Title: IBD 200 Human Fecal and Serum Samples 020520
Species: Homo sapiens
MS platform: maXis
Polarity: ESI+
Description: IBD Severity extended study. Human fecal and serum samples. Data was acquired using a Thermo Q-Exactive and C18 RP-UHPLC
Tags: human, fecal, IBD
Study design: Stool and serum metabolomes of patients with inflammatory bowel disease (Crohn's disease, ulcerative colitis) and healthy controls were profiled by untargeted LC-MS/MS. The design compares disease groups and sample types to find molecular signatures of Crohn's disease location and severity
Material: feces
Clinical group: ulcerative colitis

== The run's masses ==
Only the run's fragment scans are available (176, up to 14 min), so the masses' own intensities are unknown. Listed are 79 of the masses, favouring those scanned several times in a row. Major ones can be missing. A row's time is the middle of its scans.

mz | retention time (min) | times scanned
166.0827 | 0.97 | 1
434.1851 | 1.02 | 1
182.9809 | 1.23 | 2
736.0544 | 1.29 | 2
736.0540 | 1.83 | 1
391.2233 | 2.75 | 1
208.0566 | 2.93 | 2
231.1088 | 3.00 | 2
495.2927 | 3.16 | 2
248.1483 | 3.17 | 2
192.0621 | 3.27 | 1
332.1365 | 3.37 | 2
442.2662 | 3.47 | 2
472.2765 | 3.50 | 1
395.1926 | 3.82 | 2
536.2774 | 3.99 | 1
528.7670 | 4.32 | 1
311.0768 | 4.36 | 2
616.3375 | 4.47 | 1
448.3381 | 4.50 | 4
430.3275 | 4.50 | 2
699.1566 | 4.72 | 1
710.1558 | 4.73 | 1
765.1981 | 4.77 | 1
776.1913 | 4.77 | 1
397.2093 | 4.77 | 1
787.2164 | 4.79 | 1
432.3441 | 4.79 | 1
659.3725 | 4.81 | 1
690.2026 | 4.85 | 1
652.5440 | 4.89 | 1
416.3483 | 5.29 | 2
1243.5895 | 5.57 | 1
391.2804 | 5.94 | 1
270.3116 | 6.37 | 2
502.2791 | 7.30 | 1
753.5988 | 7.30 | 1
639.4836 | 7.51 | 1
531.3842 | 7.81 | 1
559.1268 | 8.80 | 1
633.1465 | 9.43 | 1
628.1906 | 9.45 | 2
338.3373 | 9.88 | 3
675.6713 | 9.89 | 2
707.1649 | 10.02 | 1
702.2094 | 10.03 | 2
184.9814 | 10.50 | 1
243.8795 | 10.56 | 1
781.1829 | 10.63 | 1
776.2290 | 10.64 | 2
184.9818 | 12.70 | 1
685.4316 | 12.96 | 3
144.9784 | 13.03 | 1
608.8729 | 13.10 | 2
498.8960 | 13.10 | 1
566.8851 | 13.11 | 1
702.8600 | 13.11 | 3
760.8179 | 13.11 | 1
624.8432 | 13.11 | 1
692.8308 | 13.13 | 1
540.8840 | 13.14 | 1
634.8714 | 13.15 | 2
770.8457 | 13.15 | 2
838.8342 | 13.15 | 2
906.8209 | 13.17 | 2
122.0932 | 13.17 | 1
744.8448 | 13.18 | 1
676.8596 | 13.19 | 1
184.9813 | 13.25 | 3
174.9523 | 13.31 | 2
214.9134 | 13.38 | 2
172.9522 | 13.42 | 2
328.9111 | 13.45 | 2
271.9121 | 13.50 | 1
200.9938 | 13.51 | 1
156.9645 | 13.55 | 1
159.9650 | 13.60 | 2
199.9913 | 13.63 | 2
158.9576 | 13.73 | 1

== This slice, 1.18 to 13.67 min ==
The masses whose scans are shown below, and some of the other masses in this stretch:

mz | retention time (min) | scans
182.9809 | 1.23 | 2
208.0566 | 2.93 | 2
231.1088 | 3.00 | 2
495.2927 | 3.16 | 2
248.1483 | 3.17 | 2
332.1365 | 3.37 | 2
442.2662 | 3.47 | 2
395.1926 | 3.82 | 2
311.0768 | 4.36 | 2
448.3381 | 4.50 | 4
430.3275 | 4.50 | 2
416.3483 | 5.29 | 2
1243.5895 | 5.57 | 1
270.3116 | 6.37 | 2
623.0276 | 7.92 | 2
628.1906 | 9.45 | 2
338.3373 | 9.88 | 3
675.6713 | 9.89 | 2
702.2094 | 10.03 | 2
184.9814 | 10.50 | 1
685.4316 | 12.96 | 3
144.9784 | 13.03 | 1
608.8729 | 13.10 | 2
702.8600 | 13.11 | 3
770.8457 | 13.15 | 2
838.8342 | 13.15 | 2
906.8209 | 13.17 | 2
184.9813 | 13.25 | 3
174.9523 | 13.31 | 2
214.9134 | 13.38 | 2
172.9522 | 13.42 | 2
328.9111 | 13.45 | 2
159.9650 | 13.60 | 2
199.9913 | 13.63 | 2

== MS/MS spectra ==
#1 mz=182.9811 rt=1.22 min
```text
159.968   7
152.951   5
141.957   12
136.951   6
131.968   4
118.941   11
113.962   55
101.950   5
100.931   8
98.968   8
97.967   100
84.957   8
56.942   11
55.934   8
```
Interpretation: Reads as inorganic or metal-containing ion. Confidence 0.80.

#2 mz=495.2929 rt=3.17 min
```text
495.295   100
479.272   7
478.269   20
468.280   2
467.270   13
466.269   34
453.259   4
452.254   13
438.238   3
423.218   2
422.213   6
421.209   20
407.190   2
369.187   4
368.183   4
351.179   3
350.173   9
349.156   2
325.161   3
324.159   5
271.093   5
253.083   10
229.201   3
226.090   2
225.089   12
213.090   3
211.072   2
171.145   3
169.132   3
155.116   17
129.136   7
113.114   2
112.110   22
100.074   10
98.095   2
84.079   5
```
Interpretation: Likely formula C28H38N4O4 ([M+H]+, ion C28H39N4O4+). Confidence 0.91. Likely class: Macrolactams. A better scan would help confirm this.
Chance of each structure for C28H38N4O4 [M+H]+: O=C1CC2NCCCNCCCCN(CCCN1)C(=O)CCc1ccc(O)c(c1)Oc1ccc2cc1 (in silico) 16%; none of these 84%
Assigned peaks: 495.295 C28H39N4O4+ (precursor); 478.269 C28H36N3O4+ (NH3 lost); 466.269 C27H36N3O4+ (CH3N lost); 452.254 C26H34N3O4+ (C2H5N lost); 438.238 C25H32N3O4+ (C3H7N lost); 421.209 C25H29N2O4+ (C3H10N2 lost); 369.187 C26H25O2+; 368.183 C22H26NO4+; 350.173 C22H24NO3+; 349.156 C21H21N2O3+; 324.159 C20H22NO3+; 271.093 C16H15O4+; 253.083 C16H13O3+; 229.201 C11H25N4O+; 213.090 C14H13O2+; 211.072 C9H11N2O4+; 169.132 C9H17N2O+; 112.110 C7H14N+; 98.095 C6H12N+; 84.079 C5H10N+

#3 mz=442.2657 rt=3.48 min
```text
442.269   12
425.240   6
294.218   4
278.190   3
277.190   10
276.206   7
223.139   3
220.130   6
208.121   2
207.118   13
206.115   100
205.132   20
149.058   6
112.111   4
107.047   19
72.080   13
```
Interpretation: Likely formula C25H35N3O4 ([M+H]+, ion C25H36N3O4+). Confidence 0.86. Likely class: Phenols.
Chance of each structure for C25H35N3O4 [M+H]+: NCCCCN(CCCNC(=O)CCc1ccc(O)cc1)C(=O)CCc1ccc(O)cc1 (in silico) 11%; O=C(CCc1ccc(O)cc1)NCCCCNCCCNC(=O)CCc1ccc(O)cc1 (in silico) 5%; none of these 84%
Assigned peaks: 442.269 C25H36N3O4+ (precursor); 425.240 C25H33N2O4+ (NH3 lost); 277.190 C16H25N2O2+; 276.206 C16H26N3O+; 220.130 C8H18N3O4+; 205.132 C12H17N2O+; 112.111 C7H14N+; 107.047 C2H7N2O3+; 72.080 C4H10N+

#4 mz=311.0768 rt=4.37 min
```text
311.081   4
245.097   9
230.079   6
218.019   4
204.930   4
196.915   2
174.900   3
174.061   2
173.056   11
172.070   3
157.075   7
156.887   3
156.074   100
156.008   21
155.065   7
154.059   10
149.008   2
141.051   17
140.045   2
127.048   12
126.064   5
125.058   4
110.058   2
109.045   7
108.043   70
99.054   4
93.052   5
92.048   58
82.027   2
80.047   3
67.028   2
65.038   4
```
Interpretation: [M+H]+ of C12H14N4O4S, probably Sulfadimethoxine, COc1cc(NS(=O)(=O)c2ccc(N)cc2)nc(OC)n1. Confidence 0.76. Likely class: Benzene and substituted derivatives.
Chance of each structure for C12H14N4O4S [M+H]+: Sulfadimethoxine, COc1cc(NS(=O)(=O)c2ccc(N)cc2)nc(OC)n1 76%; sulphamoprine, COc1cc(OC)nc(NS(=O)(=O)c2ccc(N)cc2)n1 9%; Sulfadoxine, COc1ncnc(NS(=O)(=O)c2ccc(N)cc2)c1OC 5%; none of these 10%
Assigned peaks: 311.081 C12H15N4O4S+ (precursor); 173.056 C6H9N2O4+; 155.065 C7H11N2S+; 127.048 C5H7N2O2+; 99.054 C4H7N2O+; 92.048 C6H6N+ from *c1ccc(N)cc1

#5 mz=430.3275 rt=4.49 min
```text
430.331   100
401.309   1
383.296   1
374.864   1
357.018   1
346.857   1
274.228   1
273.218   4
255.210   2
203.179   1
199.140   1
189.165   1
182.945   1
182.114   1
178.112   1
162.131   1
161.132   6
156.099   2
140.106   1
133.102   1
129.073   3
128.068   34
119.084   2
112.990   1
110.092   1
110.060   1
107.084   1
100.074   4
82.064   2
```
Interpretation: Ion formula probably C27H44NO3+. A better scan would help confirm this.

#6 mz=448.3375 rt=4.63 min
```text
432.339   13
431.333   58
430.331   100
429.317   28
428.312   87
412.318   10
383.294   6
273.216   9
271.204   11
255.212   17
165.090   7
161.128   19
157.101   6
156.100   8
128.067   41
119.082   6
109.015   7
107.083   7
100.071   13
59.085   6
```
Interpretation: Composition C27H46NO4+; not identified further.

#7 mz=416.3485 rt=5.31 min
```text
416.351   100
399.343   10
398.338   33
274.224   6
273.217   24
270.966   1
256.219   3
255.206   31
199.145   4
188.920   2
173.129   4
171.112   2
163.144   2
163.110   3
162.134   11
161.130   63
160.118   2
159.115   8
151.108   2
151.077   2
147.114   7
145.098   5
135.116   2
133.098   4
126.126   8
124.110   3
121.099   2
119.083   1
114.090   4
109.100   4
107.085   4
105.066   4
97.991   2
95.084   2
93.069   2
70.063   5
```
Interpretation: Ion formula probably C27H46NO2+. A better scan would help confirm this. Some main peaks are unassigned, so the spectrum may be mixed.

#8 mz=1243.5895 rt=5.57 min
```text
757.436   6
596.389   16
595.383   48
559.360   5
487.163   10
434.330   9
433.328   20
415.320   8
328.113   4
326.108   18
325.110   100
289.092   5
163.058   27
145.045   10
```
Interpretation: Likely formula C57H94O29 ([M+H]+, ion C57H95O29+). Confidence 0.91. Likely class: Steroids and steroid derivatives.
Chance of each structure for C57H94O29 [M+H]+: CC1=C(CCC(C)COC2OC(CO)C(O)C(O)C2O)OC2CC3C4CCC5CC(OC6OC(CO)C(OC7OC(CO)C(O)C(OC8OC(CO)C(O)C(O)C8O)C7OC7OC(CO)C(O)C(O)C7O)C(O)C6O)C(O)CC5(C)C4CCC3(C)C12 7%; CC1CCC2(OC1)OC1CC3C4CCC5CC(OC6OC(CO)C(O)C(OC7OC(CO)C(OC8OC(CO)C(O)C(OC9OC(CO)C(O)C(O)C9O)C8OC8OC(CO)C(O)C(O)C8O)C(O)C7O)C6O)C(O)CC5(C)C4CCC3(C)C1C2C 6%; CC1CCC2(OC1)OC1CC3C4CCC5CC(OC6OC(CO)C(OC7OC(CO)C(O)C(OC8OC(CO)C(O)C(OC9OC(CO)C(O)C(O)C9O)C8O)C7OC7OC(CO)C(O)C(O)C7O)C(O)C6O)C(O)CC5(C)C4CCC3(C)C1C2C 3%; none of these 84%
Assigned peaks: 757.436 C39H65O14+; 433.328 C27H45O4+; 415.320 C27H43O3+; 289.092 C12H17O8+; 163.058 C6H11O5+

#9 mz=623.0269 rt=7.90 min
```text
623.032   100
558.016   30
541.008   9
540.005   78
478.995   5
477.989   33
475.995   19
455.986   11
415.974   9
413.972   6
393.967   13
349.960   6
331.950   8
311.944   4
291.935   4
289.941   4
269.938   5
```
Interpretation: Reads as inorganic or metal-containing ion. Confidence 0.80.

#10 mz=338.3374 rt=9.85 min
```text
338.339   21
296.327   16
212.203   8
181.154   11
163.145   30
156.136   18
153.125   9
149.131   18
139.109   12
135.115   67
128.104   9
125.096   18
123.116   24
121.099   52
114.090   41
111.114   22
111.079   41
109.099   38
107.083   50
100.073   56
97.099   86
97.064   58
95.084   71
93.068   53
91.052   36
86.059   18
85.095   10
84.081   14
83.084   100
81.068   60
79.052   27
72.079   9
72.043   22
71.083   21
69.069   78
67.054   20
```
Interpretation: Ion formula probably C22H44NO+. Confidence 0.80.
Assigned peaks: 338.339 C22H44NO+ (precursor); 212.203 C13H26NO+; 156.136 C9H18NO+; 149.131 C11H17+; 125.096 C8H13O+; 123.116 C9H15+; 121.099 C9H13+; 114.090 C6H12NO+; 111.079 C7H11O+; 109.099 C8H13+; 97.099 C7H13+; 97.064 C6H9O+; 95.084 C7H11+; 93.068 C7H9+; 86.059 C4H8NO+; 84.081 C5H10N+; 83.084 C6H11+; 81.068 C6H9+; 72.043 C3H6NO+; 69.069 C5H9+; 67.054 C5H7+

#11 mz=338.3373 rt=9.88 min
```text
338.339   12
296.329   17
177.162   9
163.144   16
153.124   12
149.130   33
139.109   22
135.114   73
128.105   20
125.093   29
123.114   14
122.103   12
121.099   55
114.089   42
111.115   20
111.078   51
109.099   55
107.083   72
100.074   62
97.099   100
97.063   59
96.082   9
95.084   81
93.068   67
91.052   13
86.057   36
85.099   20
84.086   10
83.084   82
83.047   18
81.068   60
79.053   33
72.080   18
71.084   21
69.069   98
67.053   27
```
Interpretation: Ion formula probably C22H44NO+. Confidence 0.80.
Assigned peaks: 338.339 C22H44NO+ (precursor); 296.329 C20H42N+ (C2H2O lost); 177.162 C13H21+; 128.105 C7H14NO+; 111.115 C8H15+; 100.074 C5H10NO+; 97.099 C7H13+; 97.063 C6H9O+; 96.082 C6H10N+; 95.084 C7H11+; 93.068 C7H9+; 85.099 C6H13+; 83.084 C6H11+; 81.068 C6H9+; 79.053 C6H7+; 72.080 C4H10N+; 71.084 C5H11+; 69.069 C5H9+; 67.053 C5H7+

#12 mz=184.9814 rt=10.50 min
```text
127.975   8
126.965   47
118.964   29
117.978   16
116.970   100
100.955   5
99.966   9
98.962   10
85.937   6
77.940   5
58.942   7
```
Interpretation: Reads as inorganic or metal-containing ion. Confidence 0.80.

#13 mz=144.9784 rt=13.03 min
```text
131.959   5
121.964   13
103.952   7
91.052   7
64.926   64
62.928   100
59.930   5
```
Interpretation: Reads as inorganic or metal-containing ion. Confidence 0.80.

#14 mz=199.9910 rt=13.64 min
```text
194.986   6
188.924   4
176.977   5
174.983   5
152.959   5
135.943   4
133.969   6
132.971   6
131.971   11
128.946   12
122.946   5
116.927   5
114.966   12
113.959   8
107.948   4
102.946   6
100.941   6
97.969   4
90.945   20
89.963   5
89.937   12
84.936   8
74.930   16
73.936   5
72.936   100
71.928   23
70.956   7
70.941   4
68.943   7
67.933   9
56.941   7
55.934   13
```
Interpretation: Reads as inorganic or metal-containing ion. Confidence 0.80.

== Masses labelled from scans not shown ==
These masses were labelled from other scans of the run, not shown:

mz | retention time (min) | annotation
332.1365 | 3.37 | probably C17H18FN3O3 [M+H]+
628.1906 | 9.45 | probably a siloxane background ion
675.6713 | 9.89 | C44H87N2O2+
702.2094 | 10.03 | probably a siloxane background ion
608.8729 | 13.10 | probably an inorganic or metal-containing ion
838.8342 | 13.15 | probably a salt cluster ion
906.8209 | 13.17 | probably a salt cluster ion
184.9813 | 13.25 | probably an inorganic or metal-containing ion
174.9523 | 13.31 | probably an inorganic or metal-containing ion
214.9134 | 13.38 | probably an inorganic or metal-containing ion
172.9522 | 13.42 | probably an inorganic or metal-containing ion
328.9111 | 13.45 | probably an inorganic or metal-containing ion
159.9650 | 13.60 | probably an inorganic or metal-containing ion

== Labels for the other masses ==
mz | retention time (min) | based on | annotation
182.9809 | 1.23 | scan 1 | probably an inorganic or metal-containing ion
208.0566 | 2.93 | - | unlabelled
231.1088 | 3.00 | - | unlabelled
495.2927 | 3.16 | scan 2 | probably C28H38N4O4 [M+H]+
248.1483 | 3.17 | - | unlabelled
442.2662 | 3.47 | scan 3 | probably C25H35N3O4 [M+H]+
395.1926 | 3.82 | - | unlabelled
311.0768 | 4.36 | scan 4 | likely Sulfadimethoxine, C12H14N4O4S [M+H]+, often an added standard
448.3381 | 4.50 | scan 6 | probably C27H46NO4+
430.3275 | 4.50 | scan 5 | tentatively C27H44NO3+
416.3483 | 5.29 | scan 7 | tentatively C27H46NO2+ (the spectrum may be mixed)
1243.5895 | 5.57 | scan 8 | probably C57H94O29 [M+H]+
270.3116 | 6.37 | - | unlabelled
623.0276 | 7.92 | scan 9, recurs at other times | probably an inorganic or metal-containing ion (perhaps background, or a peak's tail)
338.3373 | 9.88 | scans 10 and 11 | tentatively C22H44NO+
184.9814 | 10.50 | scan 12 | probably an inorganic or metal-containing ion
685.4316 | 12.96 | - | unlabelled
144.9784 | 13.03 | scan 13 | probably an inorganic or metal-containing ion
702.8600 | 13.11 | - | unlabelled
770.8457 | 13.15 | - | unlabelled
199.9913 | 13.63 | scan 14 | probably an inorganic or metal-containing ion